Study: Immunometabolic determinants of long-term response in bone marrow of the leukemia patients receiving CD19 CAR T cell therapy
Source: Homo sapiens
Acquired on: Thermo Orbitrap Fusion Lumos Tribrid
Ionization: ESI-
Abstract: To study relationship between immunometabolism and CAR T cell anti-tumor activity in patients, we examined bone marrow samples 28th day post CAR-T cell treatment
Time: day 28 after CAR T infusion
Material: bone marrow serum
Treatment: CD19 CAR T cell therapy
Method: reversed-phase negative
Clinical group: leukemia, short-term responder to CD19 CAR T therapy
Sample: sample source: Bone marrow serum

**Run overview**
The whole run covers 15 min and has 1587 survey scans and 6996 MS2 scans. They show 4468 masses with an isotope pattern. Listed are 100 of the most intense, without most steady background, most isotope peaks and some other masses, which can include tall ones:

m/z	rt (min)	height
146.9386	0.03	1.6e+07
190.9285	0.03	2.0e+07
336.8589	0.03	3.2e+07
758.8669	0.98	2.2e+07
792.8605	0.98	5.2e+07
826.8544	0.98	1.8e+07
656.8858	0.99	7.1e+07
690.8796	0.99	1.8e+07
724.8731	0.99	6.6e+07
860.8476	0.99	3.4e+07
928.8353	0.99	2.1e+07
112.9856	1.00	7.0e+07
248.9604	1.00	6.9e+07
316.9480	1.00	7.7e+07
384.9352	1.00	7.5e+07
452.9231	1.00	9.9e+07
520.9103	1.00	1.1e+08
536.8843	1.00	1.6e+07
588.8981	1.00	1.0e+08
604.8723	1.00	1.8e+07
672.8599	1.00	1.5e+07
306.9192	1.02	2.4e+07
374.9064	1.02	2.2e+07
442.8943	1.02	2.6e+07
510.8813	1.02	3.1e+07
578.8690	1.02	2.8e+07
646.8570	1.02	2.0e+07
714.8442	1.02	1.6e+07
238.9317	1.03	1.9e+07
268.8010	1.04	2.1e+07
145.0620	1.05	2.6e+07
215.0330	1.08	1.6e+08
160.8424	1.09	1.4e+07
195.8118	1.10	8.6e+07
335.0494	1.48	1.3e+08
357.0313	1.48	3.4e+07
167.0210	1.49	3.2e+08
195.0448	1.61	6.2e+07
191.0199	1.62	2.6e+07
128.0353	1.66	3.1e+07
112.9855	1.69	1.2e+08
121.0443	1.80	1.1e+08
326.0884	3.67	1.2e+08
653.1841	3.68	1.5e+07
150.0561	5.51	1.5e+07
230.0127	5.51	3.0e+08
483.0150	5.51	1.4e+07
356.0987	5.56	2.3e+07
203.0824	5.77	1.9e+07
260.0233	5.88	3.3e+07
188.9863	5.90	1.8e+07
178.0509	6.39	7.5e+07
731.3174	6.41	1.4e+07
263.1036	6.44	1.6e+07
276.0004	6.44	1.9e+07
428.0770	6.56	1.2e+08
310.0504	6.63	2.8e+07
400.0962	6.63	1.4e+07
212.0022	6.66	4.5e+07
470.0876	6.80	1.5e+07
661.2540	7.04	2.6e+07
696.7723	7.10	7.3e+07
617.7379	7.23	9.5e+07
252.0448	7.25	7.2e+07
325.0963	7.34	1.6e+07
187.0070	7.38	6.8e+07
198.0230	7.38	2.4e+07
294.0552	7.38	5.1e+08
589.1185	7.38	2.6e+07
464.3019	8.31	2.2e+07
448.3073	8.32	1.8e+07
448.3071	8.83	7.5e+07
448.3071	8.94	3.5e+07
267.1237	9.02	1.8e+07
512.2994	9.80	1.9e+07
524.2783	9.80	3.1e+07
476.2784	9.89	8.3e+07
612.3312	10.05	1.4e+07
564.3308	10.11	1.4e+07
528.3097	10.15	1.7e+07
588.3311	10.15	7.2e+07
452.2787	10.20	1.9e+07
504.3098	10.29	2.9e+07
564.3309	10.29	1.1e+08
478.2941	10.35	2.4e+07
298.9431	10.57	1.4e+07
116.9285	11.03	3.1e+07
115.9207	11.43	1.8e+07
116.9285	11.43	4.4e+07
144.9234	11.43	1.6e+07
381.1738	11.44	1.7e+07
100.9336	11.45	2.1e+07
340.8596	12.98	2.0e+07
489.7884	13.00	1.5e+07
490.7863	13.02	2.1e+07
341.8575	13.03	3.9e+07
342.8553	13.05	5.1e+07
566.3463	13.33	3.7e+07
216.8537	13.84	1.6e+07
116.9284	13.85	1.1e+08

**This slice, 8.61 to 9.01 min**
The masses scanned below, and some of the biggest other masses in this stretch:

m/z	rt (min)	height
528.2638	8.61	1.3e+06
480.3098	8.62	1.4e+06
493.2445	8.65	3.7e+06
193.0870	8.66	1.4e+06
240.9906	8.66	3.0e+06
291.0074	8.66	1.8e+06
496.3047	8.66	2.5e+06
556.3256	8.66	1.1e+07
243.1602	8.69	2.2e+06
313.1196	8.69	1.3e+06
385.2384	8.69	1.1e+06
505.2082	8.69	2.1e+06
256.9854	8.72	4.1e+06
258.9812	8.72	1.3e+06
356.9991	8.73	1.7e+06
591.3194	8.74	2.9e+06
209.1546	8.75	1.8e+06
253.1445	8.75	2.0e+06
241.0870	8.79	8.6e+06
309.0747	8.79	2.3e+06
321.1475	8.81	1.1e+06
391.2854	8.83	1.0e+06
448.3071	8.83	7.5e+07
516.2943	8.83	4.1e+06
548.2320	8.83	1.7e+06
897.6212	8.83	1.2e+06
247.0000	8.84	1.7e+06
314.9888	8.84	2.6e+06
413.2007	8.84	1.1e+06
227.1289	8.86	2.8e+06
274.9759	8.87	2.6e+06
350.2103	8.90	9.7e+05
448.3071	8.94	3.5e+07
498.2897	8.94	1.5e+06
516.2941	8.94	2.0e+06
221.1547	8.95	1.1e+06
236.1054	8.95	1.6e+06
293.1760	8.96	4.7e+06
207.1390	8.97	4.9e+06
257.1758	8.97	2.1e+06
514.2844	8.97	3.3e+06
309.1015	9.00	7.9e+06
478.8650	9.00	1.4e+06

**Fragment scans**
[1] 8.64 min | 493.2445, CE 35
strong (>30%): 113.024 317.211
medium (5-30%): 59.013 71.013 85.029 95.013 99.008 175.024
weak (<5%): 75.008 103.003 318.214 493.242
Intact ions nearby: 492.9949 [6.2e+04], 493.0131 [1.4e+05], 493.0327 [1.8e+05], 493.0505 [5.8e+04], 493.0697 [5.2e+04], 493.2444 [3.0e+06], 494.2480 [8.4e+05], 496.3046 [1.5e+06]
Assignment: Ion formula C26H37O9-; adduct and structure open. Estimated probability 0.95.

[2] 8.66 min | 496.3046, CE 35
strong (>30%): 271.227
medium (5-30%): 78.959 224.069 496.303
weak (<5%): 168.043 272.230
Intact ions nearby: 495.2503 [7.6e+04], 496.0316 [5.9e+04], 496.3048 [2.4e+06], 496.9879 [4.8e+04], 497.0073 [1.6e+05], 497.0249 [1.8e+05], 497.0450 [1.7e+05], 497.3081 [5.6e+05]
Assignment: Likely formula C23H48NO8P ([M-H]-, ion C23H47NO8P-). Estimated probability 0.92.

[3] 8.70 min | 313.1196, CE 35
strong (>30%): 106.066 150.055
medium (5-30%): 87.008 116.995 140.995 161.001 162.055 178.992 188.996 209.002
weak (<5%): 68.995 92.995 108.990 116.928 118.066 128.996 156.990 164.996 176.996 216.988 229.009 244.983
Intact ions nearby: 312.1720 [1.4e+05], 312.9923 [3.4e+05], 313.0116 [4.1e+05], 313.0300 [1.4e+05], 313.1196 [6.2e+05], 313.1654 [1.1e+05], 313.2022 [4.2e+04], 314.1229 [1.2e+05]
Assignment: Ion formula probably C17H17N2O4-. Estimated probability 0.76. The spectrum may be mixed.

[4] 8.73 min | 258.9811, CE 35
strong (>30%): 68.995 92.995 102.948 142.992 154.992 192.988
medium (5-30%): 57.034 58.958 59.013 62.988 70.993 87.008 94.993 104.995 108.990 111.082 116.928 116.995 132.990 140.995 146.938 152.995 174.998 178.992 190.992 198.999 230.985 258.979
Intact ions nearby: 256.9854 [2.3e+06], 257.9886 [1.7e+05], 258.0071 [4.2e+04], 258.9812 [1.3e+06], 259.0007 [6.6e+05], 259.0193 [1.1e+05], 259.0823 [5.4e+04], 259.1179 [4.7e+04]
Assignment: Losses from the precursor: CO to 230.985. No confident formula. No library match.

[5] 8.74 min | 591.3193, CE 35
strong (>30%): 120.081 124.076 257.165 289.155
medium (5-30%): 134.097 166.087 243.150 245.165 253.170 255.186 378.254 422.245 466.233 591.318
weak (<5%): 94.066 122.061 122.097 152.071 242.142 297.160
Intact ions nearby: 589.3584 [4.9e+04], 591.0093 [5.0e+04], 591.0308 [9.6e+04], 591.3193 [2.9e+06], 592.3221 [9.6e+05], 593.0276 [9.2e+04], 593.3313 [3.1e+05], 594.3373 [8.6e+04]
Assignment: Likely formula C33H44N4O6 ([M-H]-, ion C33H43N4O6-). Estimated probability 0.99. Class: Tetrapyrroles and derivatives.
Structure candidates for C33H44N4O6 [M-H]-, most likely first: Urobilinogen, CCC1=C(C)C(Cc2[nH]c(Cc3[nH]c(CC4NC(=O)C(C)=C4CC)c(C)c3CCC(=O)O)c(CCC(=O)O)c2C)NC1=O: 0.43 | CCC1=C(C)C(Cc2[nH]c(Cc3[nH]c(CC4NC(=O)C(CC)=C4C)c(C)c3CCC(=O)O)c(CCC(=O)O)c2C)NC1=O: 0.06 | not listed: 0.51

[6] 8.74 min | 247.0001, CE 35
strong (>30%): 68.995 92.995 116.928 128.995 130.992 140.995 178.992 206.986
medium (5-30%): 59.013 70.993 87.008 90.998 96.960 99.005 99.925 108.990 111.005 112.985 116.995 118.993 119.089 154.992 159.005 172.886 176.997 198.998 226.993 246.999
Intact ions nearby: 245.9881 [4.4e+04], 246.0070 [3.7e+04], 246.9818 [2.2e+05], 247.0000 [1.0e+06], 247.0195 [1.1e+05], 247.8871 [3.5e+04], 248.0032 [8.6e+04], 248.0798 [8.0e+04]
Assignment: Losses from the precursor: HF to 226.993. Likely formula C8H3F7O ([M-H]-, ion C8H2F7O-). Estimated probability 0.86.
Structure candidates for C8H3F7O [M-H]-, most likely first: 4-fluoro-3,5-bis(trifluoromethyl)phenol, Oc1cc(C(F)(F)F)c(F)c(C(F)(F)F)c1: 0.10 | 2-fluoro-3,5-bis(trifluoromethyl)phenol, Oc1cc(C(F)(F)F)cc(C(F)(F)F)c1F: 0.08 | 3-fluoro-4,5-bis(trifluoromethyl)phenol, Oc1cc(F)c(C(F)(F)F)c(C(F)(F)F)c1: 0.07 | 2-fluoro-3,4-bis(trifluoromethyl)phenol, Oc1ccc(C(F)(F)F)c(C(F)(F)F)c1F: 0.04 | 3-fluoro-2,5-bis(trifluoromethyl)phenol, Oc1cc(C(F)(F)F)cc(F)c1C(F)(F)F: 0.04 | not listed: 0.67

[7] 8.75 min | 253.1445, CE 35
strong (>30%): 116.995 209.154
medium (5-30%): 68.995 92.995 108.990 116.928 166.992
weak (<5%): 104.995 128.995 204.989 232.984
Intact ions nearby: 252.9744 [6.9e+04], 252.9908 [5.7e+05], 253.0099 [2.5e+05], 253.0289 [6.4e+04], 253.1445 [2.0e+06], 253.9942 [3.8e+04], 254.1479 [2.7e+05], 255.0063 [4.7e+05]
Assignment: Losses from the precursor: CO2 to 209.154. Tentatively C=C1C(=O)OC(CCCCCCCC)C1C(=O)O (C14H22O4, [M-H]-). Estimated probability 0.68.
Structure candidates for C14H22O4 [M-H]-, most likely first: C=C1C(=O)OC(CCCCCCCC)C1C(=O)O: 0.68 | not listed: 0.32

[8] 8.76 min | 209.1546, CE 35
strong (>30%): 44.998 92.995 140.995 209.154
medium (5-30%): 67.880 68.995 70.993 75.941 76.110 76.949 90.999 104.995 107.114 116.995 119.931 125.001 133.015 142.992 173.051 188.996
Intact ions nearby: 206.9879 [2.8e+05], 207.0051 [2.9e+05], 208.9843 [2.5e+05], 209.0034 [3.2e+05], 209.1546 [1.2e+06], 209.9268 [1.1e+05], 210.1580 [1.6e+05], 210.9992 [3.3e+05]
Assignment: Ion formula C13H21O2-; adduct and structure open. Possibly formed in the source. Much of the strong signal is not assigned to this ion.

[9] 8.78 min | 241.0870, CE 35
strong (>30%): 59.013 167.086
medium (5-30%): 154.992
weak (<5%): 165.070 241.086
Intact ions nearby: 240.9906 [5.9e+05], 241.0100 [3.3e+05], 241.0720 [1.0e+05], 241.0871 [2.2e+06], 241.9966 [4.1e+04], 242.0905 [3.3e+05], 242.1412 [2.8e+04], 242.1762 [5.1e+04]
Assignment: Ion formula C15H13O3-; adduct and structure open. Estimated probability 1.00.

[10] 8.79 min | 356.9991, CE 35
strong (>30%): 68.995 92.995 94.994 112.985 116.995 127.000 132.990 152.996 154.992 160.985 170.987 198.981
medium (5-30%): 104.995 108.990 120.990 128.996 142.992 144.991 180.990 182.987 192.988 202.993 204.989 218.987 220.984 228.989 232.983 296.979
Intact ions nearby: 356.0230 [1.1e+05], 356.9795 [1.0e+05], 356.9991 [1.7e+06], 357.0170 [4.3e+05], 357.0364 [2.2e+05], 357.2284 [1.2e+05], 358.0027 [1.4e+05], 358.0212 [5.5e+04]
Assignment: No confident formula. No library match.

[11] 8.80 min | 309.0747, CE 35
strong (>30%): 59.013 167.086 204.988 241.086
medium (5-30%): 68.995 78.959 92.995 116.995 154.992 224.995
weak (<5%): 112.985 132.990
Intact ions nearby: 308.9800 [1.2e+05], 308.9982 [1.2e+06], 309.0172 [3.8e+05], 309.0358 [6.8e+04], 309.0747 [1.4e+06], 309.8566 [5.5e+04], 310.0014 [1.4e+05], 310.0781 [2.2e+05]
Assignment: [M-H+HCOONa]- of C15H14O3, probably 2-benzhydryloxyacetic acid, O=C(O)COC(c1ccccc1)c1ccccc1. Estimated probability 0.73. Class: Benzene and substituted derivatives. This ion alone may not settle the call. The spectrum may be mixed.

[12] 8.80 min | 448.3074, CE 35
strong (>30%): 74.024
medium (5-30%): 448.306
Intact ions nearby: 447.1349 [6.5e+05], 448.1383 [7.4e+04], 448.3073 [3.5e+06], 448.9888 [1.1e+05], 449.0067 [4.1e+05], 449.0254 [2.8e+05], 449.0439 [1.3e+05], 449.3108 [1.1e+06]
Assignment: Likely Glycoursodeoxycholic acid, CC(CCC(=O)NCC(=O)O)C1CCC2C3C(O)CC4CC(O)CCC4(C)C3CCC12C or a close isomer (C26H43NO5, [M-H]-). Estimated probability 0.84. Class: Steroids and steroid derivatives.

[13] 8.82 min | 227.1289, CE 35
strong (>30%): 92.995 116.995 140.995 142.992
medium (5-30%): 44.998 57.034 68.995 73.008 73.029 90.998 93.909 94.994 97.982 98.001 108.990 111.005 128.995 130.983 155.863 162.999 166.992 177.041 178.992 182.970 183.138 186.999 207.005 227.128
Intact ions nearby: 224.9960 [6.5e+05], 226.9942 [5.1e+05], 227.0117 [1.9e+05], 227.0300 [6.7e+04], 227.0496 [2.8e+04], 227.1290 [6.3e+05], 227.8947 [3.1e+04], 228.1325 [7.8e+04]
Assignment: Likely formula C12H20O4 ([M-H]-, ion C12H19O4-). Much of the strong signal is not assigned to this ion. The spectrum may be mixed.

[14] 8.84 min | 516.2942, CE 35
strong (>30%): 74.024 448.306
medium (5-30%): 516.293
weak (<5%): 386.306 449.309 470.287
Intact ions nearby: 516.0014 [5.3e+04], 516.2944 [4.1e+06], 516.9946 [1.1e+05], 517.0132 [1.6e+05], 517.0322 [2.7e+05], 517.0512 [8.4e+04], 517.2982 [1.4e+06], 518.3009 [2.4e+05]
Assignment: Appears at about the same time as scan 12, and together they fit one molecule, C26H43NO5, as [M-H]- there and [M-H+HCOONa]- here. Likely Glycoursodeoxycholic acid, CC(CCC(=O)NCC(=O)O)C1CCC2C3C(O)CC4CC(O)CCC4(C)C3CCC12C or a close isomer (C26H43NO5, [M-H+HCOONa]-). This ion alone may not settle the call. Estimated probability 0.73.

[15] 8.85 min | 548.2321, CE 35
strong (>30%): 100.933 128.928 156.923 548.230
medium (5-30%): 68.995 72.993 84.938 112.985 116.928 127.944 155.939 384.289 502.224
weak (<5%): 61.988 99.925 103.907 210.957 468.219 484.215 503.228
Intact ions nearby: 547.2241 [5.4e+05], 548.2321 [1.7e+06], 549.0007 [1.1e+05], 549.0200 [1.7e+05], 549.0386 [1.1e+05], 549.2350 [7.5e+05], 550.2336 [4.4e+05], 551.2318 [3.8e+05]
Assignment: Losses from the precursor: CH2O2 to 502.224. No confident formula. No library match.

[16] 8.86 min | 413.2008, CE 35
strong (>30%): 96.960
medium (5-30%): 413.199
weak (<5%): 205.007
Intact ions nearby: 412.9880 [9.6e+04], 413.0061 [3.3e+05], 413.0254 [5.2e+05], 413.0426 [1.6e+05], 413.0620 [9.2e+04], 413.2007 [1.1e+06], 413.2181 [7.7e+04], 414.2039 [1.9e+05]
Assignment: Likely formula C21H34O6S ([M-H]-, ion C21H33O6S-). Estimated probability 0.70. Class: Steroids and steroid derivatives. This scan alone may not settle the call. The spectrum may be mixed.
Structure candidates for C21H34O6S [M-H]-, most likely first: CC(O)C1(O)CCC2C3CC=C4CC(OS(=O)(=O)O)CCC4(C)C3CCC21C: 0.09 | N-Palmitoyl Arginine, CC12CCC3C(CCC4CCCCC43C)C1CCC2=CC(O)(O)OS(=O)(=O)O: 0.07 | not listed: 0.84

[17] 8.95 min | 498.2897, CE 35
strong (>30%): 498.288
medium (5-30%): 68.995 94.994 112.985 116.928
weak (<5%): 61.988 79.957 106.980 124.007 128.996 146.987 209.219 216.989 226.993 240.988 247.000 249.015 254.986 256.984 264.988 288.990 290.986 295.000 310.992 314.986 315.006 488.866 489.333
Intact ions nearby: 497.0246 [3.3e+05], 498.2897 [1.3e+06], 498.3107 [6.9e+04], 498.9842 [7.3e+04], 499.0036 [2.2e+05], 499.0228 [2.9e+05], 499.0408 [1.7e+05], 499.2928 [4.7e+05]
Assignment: Ion formula probably C26H44NO6S-.

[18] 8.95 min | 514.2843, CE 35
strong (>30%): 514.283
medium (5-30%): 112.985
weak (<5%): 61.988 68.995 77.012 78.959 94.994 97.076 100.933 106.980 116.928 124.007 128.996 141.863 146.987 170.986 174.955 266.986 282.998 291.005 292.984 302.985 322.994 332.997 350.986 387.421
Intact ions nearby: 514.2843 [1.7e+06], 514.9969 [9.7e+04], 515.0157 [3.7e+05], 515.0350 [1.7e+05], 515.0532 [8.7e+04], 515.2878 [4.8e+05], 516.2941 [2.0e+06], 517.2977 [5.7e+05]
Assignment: Ion formula probably C26H44NO7S-.

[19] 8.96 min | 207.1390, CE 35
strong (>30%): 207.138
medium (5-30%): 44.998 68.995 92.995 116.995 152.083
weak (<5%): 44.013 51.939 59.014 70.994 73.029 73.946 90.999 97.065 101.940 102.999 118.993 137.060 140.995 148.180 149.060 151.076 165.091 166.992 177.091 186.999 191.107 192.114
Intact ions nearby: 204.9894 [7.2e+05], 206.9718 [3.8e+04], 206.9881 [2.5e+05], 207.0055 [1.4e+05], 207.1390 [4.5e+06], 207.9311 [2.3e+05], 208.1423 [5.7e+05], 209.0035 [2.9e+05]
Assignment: Losses from the precursor: C3H6 to 165.091, C4H8 to 151.076. Likely formula C13H20O2 ([M-H]-, ion C13H19O2-). Estimated probability 0.85.

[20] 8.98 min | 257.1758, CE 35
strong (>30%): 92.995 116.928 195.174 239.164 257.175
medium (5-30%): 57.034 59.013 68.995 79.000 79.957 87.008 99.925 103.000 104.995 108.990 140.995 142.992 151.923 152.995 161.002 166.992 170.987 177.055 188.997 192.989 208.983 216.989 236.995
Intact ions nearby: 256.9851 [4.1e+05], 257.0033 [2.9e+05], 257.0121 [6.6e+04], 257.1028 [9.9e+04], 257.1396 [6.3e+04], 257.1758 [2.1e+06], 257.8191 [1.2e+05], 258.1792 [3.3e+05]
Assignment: Losses from the precursor: H2O to 239.164. Likely formula C14H26O4 ([M-H]-, ion C14H25O4-). Much of the strong signal is not assigned to this ion.

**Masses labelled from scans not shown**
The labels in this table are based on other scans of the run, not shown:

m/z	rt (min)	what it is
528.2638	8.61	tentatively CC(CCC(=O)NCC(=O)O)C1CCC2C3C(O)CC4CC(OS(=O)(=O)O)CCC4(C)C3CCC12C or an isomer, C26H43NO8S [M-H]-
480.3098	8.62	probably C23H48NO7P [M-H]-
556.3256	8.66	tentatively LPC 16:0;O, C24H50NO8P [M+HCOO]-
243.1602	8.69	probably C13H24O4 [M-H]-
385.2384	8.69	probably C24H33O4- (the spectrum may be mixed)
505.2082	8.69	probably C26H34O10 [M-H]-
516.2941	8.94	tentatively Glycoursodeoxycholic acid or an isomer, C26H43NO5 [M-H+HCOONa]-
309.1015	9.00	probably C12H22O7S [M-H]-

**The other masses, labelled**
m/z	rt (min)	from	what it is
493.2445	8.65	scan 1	C26H37O9-
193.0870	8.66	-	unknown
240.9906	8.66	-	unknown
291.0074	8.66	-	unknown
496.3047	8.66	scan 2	probably C23H48NO8P [M-H]-
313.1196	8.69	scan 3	tentatively C17H17N2O4- (the spectrum may be mixed)
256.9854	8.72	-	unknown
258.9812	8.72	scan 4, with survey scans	probably an isotope peak of 256.9854
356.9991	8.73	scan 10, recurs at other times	unknown (perhaps background, or a peak's tail)
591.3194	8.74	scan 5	probably C33H44N4O6 [M-H]-
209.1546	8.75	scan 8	probably C13H21O2- (the spectrum may be mixed)
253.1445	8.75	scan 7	tentatively C=C1C(=O)OC(CCCCCCCC)C1C(=O)O, C14H22O4 [M-H]-
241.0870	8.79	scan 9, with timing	probably [M-H]- of the molecule that gives 309.0747 (likely 2-benzhydryloxyacetic acid)
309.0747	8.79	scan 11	likely 2-benzhydryloxyacetic acid, C15H14O3 [M-H+HCOONa]- (the spectrum may be mixed)
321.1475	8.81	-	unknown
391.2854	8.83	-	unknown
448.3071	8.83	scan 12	likely Glycoursodeoxycholic acid or an isomer, C26H43NO5 [M-H]-
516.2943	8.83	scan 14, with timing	probably [M-H+HCOONa]- of the molecule that gives 448.3071 (likely Glycoursodeoxycholic acid or an isomer)
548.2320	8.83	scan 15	unknown
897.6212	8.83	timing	probably [2M-H]- of the molecule that gives 448.3071 (likely Glycoursodeoxycholic acid or an isomer)
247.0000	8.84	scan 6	probably C8H3F7O [M-H]-
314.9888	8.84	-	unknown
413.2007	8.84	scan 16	probably C21H34O6S [M-H]- (the spectrum may be mixed)
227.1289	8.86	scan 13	probably C12H20O4 [M-H]- (the spectrum may be mixed)
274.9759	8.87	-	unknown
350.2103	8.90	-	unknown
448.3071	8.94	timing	probably [M-H]- of the molecule that gives 516.2941 (tentatively Glycoursodeoxycholic acid or an isomer)
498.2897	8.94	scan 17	tentatively C26H44NO6S-
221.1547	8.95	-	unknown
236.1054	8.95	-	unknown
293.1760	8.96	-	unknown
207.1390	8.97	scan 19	probably C13H20O2 [M-H]-
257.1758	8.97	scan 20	probably C14H26O4 [M-H]- (the spectrum may be mixed)
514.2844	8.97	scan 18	tentatively C26H44NO7S-
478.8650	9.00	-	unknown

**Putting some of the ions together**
- At 8.79 min, 2 masses probably come from one molecule, likely 2-benzhydryloxyacetic acid (C15H14O3): 309.0747 [M-H+HCOONa]- and 241.0870 [M-H]-.
- At 8.83 min, 3 masses probably come from one molecule, likely Glycoursodeoxycholic acid or an isomer (C26H43NO5): 448.3071 [M-H]-, 516.2943 [M-H+HCOONa]- and 897.6212 [2M-H]-.
- At 8.94 min, 2 masses probably come from one molecule, tentatively Glycoursodeoxycholic acid or an isomer (C26H43NO5): 516.2941 [M-H+HCOONa]- and 448.3071 [M-H]-.